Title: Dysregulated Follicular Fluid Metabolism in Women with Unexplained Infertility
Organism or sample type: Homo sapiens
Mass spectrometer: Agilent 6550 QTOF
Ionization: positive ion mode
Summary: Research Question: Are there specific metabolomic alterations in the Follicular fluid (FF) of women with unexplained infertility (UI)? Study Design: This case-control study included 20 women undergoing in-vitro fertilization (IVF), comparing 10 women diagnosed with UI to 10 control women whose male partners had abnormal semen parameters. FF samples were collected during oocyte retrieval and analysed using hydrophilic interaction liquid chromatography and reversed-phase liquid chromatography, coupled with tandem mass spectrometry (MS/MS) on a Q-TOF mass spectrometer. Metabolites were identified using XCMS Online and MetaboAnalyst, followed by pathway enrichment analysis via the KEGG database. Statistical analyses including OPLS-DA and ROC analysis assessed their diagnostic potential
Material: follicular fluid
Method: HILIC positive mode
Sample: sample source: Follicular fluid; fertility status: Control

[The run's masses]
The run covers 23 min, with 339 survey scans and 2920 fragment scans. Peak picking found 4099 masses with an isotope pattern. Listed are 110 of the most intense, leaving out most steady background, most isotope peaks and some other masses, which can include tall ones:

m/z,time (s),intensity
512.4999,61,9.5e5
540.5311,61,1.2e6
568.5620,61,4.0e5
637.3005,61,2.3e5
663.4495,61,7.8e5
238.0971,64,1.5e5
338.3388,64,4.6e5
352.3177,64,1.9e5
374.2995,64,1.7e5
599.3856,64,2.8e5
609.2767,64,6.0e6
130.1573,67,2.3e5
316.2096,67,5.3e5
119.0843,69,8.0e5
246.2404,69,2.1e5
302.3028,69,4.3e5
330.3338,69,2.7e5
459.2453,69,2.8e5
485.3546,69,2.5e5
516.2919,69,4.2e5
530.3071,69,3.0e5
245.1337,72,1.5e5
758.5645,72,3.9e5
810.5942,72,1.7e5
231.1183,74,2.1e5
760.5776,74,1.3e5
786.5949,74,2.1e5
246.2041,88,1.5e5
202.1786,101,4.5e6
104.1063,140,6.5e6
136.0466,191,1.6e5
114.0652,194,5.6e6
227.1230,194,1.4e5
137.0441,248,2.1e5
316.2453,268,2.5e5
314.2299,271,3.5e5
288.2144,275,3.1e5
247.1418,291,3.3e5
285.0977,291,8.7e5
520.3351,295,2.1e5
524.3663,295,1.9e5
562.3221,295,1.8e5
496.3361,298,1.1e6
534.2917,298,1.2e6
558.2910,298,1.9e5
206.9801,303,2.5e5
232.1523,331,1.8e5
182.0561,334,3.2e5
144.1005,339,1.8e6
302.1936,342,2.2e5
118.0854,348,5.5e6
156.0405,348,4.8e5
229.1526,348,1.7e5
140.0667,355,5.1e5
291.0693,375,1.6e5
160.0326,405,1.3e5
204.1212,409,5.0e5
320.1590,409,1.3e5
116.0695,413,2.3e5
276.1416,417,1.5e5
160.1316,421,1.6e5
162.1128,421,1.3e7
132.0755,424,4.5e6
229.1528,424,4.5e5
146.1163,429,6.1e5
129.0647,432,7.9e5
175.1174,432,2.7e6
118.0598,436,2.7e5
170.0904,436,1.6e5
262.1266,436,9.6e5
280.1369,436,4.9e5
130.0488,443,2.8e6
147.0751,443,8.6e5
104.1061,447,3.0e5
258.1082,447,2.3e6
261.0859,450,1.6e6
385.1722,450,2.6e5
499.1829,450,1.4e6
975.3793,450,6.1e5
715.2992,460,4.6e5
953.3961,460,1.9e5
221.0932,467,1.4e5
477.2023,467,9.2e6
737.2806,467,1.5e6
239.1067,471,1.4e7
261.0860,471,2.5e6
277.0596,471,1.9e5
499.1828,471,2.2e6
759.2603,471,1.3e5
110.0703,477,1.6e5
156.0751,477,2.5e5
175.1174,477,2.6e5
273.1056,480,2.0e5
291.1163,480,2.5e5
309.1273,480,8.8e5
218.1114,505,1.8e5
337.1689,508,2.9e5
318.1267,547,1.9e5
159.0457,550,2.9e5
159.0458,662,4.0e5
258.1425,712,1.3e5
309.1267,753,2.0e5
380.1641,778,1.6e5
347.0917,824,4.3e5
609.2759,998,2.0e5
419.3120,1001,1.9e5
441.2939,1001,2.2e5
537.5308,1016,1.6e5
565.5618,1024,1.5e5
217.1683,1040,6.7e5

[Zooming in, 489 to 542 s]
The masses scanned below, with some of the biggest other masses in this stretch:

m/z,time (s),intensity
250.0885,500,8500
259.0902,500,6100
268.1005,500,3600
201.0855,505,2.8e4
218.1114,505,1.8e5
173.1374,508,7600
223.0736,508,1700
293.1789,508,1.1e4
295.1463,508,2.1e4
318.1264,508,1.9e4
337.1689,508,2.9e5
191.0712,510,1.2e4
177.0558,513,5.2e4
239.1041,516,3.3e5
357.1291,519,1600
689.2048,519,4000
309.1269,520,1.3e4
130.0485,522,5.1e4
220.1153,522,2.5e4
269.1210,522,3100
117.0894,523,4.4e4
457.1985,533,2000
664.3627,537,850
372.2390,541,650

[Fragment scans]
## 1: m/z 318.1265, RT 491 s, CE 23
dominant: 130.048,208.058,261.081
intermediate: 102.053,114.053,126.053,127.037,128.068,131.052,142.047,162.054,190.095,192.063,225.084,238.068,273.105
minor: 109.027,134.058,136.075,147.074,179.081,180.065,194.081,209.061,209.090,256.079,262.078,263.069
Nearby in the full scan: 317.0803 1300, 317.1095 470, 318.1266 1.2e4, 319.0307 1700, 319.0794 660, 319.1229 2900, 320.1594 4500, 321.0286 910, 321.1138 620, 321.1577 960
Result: Tentative composition C12H20N3O7+. This spectrum alone may not be enough to confirm it.
Fragment ions: 109.027 C6H5O2+; 114.053 C5H8NO2+; 126.053 C6H8NO2+; 127.037 C6H7O3+; 130.048 C5H8NO3+; 134.058 C8H8NO+; 136.075 C8H10NO+; 147.074 C5H11N2O3+; 162.054 C9H8NO2+; 180.065 C9H10NO3+; 190.095 C10H12N3O+; 208.058 C10H10NO4+; 209.090 C10H13N2O3+; 225.084 C10H13N2O4+ (C2H7NO3 lost); 238.068 C11H12NO5+; 256.079 C11H14NO6+ (CH6N2O lost); 261.081 C10H15NO7+•; 273.105 C11H17N2O6+ (CH3NO lost)
Structure candidates for C12H19N3O7 [M+H]+, most likely first: N-(1-Deoxy-1-fructosyl)histidine, O=C(O)C(Cc1c[nH]cn1)NCC1(O)OC(CO)C(O)C1O (0.12); <small>D</small>-Fructose-<small>L</small>-histidine, O=C(O)C(Cc1cnc[nH]1)NCC(=O)C(O)C(O)C(O)CO (0.11); not listed (0.77)

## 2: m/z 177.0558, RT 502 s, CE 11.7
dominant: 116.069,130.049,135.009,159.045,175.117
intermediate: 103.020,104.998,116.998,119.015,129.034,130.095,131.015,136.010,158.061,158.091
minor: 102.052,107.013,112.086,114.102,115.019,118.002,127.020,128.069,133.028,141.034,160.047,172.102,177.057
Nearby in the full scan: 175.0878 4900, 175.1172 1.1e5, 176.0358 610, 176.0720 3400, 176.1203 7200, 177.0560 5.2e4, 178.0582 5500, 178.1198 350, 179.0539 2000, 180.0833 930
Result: Probably not a sample metabolite as such: iron adduct ion, FeC6H17O2+.

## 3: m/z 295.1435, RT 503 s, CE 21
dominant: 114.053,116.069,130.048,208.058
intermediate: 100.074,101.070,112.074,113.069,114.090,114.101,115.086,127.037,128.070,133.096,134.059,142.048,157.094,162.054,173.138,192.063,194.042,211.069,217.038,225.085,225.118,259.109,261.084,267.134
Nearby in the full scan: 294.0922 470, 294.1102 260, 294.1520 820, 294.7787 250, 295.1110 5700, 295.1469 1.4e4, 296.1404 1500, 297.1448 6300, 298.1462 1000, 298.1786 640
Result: Low-mass fragments fit 133.096 C5H13N2O2+, 130.048 C5H8NO3+, 128.070 C6H10NO2+, 116.069 C5H10NO2+, 115.086 C5H11N2O+, 114.101 C5H12N3+, 101.070 C4H9N2O+.

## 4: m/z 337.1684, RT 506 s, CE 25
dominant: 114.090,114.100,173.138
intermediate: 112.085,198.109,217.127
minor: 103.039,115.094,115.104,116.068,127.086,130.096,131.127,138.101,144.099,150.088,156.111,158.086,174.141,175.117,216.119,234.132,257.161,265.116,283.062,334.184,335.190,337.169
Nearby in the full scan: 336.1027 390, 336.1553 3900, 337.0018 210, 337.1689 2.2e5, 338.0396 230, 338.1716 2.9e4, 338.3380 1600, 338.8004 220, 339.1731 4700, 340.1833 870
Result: Low-mass fragments fit 173.138 C7H17N4O+, 156.111 C7H14N3O+, 138.101 C7H12N3+, 131.127 C5H15N4+, 127.086 C6H11N2O+.

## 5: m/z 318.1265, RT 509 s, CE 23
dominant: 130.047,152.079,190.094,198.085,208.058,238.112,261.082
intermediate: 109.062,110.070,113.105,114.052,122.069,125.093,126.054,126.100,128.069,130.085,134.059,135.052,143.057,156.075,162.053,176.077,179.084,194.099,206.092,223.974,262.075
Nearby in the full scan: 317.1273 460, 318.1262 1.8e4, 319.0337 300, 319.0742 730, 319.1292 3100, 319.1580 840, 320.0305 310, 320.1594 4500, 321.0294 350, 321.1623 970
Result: Tentative composition C12H20N3O7+. This spectrum alone may not be enough to confirm it.

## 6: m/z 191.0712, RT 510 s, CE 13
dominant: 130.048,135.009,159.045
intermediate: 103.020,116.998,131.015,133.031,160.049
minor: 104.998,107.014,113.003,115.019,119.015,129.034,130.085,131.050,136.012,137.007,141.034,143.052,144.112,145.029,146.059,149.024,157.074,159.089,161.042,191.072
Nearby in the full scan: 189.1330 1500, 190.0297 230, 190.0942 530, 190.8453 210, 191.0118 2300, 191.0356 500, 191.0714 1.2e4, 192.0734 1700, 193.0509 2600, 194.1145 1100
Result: Probably not a sample metabolite as such: iron adduct ion, FeC7H19O2+.

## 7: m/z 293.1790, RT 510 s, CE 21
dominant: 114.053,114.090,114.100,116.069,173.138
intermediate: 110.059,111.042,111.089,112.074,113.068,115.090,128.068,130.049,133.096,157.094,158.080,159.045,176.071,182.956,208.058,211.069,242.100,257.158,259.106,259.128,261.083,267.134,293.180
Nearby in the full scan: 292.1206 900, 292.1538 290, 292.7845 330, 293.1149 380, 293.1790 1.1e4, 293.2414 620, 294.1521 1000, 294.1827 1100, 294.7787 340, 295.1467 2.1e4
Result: Losses from the precursor: 2 H2O to 257.158. Low-mass fragments fit 173.138 C7H17N4O+, 133.096 C5H13N2O2+, 130.049 C5H8NO3+, 116.069 C5H10NO2+.

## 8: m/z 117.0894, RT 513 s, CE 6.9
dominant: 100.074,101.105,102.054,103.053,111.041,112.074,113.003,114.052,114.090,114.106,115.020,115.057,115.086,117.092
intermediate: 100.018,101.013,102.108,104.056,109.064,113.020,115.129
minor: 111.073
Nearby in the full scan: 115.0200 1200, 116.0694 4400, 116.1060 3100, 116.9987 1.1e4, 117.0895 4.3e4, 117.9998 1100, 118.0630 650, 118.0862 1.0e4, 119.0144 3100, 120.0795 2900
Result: Not annotated.

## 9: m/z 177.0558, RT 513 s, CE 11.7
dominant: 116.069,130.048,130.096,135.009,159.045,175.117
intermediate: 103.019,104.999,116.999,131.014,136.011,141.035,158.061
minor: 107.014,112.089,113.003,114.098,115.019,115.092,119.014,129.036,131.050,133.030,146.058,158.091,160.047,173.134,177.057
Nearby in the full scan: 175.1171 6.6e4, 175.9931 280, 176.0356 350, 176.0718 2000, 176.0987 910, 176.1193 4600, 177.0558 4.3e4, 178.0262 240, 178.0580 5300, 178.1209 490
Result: Probably not a sample metabolite as such: iron adduct ion, FeC6H17O2+.

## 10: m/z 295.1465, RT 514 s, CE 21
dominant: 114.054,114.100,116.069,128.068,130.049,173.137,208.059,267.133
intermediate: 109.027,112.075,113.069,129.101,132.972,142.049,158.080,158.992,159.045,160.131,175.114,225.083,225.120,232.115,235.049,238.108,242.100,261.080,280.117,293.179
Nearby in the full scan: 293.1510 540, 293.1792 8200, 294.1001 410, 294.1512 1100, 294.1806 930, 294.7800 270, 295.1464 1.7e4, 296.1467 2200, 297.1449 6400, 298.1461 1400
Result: Low-mass fragments fit 114.054 C5H8NO2+.

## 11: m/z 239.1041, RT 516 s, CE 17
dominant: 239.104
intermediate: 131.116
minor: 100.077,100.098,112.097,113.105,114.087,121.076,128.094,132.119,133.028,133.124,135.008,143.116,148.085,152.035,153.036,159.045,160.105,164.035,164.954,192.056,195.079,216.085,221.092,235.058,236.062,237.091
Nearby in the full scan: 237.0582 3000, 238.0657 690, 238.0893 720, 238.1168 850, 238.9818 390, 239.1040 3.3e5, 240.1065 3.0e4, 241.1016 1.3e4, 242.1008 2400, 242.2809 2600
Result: [M+H]+ of C8H18N2O4S; probably 4-(2-Hydroxyethyl)-1-piperazineethanesulfonic acid, O=S(=O)(O)CCN1CCN(CCO)CC1 or a near isomer. This scan alone may not settle the call.
Fragment ions: 131.116 C6H15N2O+; 143.116 C7H15N2O+ (CH4O3S lost); 159.045 C7H11O2S+; 195.079 C6H15N2O3S+ (C2H4O lost); 239.104 C8H19N2O4S+ precursor
Structure candidates for C8H18N2O4S [M+H]+, most likely first: 4-(2-Hydroxyethyl)-1-piperazineethanesulfonic acid, O=S(=O)(O)CCN1CCN(CCO)CC1 (0.45); not listed (0.55)

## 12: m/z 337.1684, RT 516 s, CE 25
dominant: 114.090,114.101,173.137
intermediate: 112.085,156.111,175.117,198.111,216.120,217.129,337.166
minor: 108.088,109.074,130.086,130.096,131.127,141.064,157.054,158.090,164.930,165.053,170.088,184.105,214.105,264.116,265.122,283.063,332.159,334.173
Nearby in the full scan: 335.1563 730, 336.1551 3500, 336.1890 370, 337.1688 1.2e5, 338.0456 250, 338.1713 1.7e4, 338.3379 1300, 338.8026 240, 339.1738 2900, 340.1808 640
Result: Losses from the precursor: C6H10O5 to 175.117. Low-mass fragments fit 173.137 C7H17N4O+, 158.090 C6H12N3O2+, 156.111 C7H14N3O+, 130.096 C5H12N3O+, 109.074 C6H9N2+.

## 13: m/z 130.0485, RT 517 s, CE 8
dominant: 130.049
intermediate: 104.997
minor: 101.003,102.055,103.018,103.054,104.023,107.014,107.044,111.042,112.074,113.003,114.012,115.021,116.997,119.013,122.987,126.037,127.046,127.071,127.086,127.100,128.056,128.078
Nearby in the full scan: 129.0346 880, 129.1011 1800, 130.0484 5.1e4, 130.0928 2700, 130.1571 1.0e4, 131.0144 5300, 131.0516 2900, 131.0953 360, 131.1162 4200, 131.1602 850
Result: The ion is C5H8NO3+. This scan alone may not settle the call.

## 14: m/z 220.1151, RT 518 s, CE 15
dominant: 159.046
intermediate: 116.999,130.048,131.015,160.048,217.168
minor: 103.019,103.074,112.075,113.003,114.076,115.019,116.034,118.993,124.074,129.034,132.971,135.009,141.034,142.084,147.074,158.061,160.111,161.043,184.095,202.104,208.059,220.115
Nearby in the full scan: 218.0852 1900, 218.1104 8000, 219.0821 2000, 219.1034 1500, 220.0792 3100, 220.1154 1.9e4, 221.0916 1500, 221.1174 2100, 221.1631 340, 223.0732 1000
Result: Tentative composition C9H18NO5+. This scan alone may not settle the call. Some main peaks are unassigned, so the spectrum may be mixed.

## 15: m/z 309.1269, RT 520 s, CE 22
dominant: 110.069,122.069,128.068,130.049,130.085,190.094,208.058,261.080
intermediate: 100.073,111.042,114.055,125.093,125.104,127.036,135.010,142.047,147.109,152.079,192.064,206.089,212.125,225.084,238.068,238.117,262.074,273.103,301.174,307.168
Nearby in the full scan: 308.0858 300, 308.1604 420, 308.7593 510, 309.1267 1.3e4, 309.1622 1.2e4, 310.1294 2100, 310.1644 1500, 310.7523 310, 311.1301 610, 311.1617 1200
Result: The ion is C11H21N2O8+. This scan alone may not settle the call.

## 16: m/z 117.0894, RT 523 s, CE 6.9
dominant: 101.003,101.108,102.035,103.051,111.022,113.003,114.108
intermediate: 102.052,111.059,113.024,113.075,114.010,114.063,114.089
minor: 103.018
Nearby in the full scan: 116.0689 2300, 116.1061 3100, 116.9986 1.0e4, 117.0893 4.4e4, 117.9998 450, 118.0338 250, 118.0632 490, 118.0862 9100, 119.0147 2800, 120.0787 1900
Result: Tentative composition C6H13O2+. May be an in-source fragment.

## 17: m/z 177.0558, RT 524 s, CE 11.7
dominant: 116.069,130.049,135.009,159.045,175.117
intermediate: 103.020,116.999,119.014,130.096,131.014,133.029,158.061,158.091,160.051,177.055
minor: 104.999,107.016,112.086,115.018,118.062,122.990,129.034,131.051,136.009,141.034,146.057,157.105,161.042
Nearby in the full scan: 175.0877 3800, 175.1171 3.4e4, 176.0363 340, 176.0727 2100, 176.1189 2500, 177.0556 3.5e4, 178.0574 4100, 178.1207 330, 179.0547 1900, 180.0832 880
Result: Probably not a sample metabolite as such: iron adduct ion, FeC6H17O2+.

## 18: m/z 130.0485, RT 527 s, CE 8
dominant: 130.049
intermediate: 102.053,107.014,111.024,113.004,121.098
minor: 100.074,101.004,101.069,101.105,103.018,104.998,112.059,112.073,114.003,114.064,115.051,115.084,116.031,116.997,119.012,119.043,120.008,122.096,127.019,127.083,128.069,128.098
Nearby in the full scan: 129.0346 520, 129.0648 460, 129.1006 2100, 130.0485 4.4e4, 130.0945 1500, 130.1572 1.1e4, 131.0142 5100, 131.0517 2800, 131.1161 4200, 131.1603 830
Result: Tentative composition C5H8NO3+. This scan alone may not settle the call.

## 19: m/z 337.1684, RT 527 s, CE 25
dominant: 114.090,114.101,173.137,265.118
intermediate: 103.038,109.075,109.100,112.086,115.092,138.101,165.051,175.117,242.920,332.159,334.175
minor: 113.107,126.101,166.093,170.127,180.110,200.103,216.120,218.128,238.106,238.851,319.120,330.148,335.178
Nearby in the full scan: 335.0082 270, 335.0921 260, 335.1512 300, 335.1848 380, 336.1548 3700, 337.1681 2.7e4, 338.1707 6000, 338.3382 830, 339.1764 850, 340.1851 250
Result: Losses from the precursor: C6H10O5 to 175.117. Low-mass fragments fit 173.137 C7H17N4O+, 170.127 C8H16N3O+, 138.101 C7H12N3+, 126.101 C6H12N3+, 114.101 C5H12N3+, 113.107 C6H13N2+, 112.086 C5H10N3+, 109.100 C8H13+, 109.075 C6H9N2+, 103.038 C4H7O3+.

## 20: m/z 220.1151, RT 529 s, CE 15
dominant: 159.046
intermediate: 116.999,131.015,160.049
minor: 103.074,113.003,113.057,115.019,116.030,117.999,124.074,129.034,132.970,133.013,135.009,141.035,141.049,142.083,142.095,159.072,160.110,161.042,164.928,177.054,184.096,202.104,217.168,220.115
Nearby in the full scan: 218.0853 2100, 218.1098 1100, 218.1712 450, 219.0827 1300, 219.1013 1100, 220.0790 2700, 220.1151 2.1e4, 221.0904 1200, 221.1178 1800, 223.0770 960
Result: Tentative composition C9H18NO5+. This scan alone may not settle the call. Some main peaks are unassigned, so the spectrum may be mixed.

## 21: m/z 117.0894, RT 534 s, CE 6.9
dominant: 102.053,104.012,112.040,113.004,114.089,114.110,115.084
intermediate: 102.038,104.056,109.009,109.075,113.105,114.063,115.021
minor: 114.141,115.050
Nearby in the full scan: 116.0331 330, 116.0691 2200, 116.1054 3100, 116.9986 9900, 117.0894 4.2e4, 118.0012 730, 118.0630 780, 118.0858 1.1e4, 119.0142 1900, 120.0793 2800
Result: Tentative composition C6H13O2+. May be an in-source fragment.

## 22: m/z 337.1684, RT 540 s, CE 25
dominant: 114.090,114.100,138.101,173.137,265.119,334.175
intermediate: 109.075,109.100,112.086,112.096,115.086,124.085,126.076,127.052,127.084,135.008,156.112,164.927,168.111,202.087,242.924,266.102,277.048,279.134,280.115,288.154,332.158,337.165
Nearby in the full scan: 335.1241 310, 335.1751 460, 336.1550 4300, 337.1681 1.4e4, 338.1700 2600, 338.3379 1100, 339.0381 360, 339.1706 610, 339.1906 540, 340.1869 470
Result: Low-mass fragments fit 168.111 C8H14N3O+, 156.112 C7H14N3O+, 138.101 C7H12N3+, 124.085 C6H10N3+, 115.086 C5H11N2O+, 109.100 C8H13+, 109.075 C6H9N2+.

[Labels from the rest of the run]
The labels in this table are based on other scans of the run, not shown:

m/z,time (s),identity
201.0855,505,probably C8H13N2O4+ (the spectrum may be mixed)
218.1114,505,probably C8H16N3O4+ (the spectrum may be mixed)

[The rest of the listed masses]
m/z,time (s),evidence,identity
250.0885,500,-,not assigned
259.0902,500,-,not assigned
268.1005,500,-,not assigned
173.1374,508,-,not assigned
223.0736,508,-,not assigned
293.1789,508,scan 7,not assigned
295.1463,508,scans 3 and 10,not assigned
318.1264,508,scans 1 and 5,tentatively C12H20N3O7+
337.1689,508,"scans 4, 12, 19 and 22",not assigned
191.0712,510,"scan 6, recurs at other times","probably an iron adduct ion (perhaps background, or a peak's tail)"
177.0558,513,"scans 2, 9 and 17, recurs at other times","probably an iron adduct ion (perhaps background, or a peak's tail)"
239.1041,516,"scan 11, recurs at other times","likely 4-(2-Hydroxyethyl)-1-piperazineethanesulfonic acid or an isomer, C8H18N2O4S [M+H]+, usually a lab contaminant (perhaps background, or a peak's tail)"
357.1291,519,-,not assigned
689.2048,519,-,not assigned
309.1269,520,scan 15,probably C11H21N2O8+
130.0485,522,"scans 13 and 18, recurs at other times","probably C5H8NO3+ (perhaps background, or a peak's tail)"
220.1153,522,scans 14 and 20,tentatively C9H18NO5+ (the spectrum may be mixed)
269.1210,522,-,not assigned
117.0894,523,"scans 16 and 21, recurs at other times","tentatively C6H13O2+ (perhaps background, or a peak's tail)"
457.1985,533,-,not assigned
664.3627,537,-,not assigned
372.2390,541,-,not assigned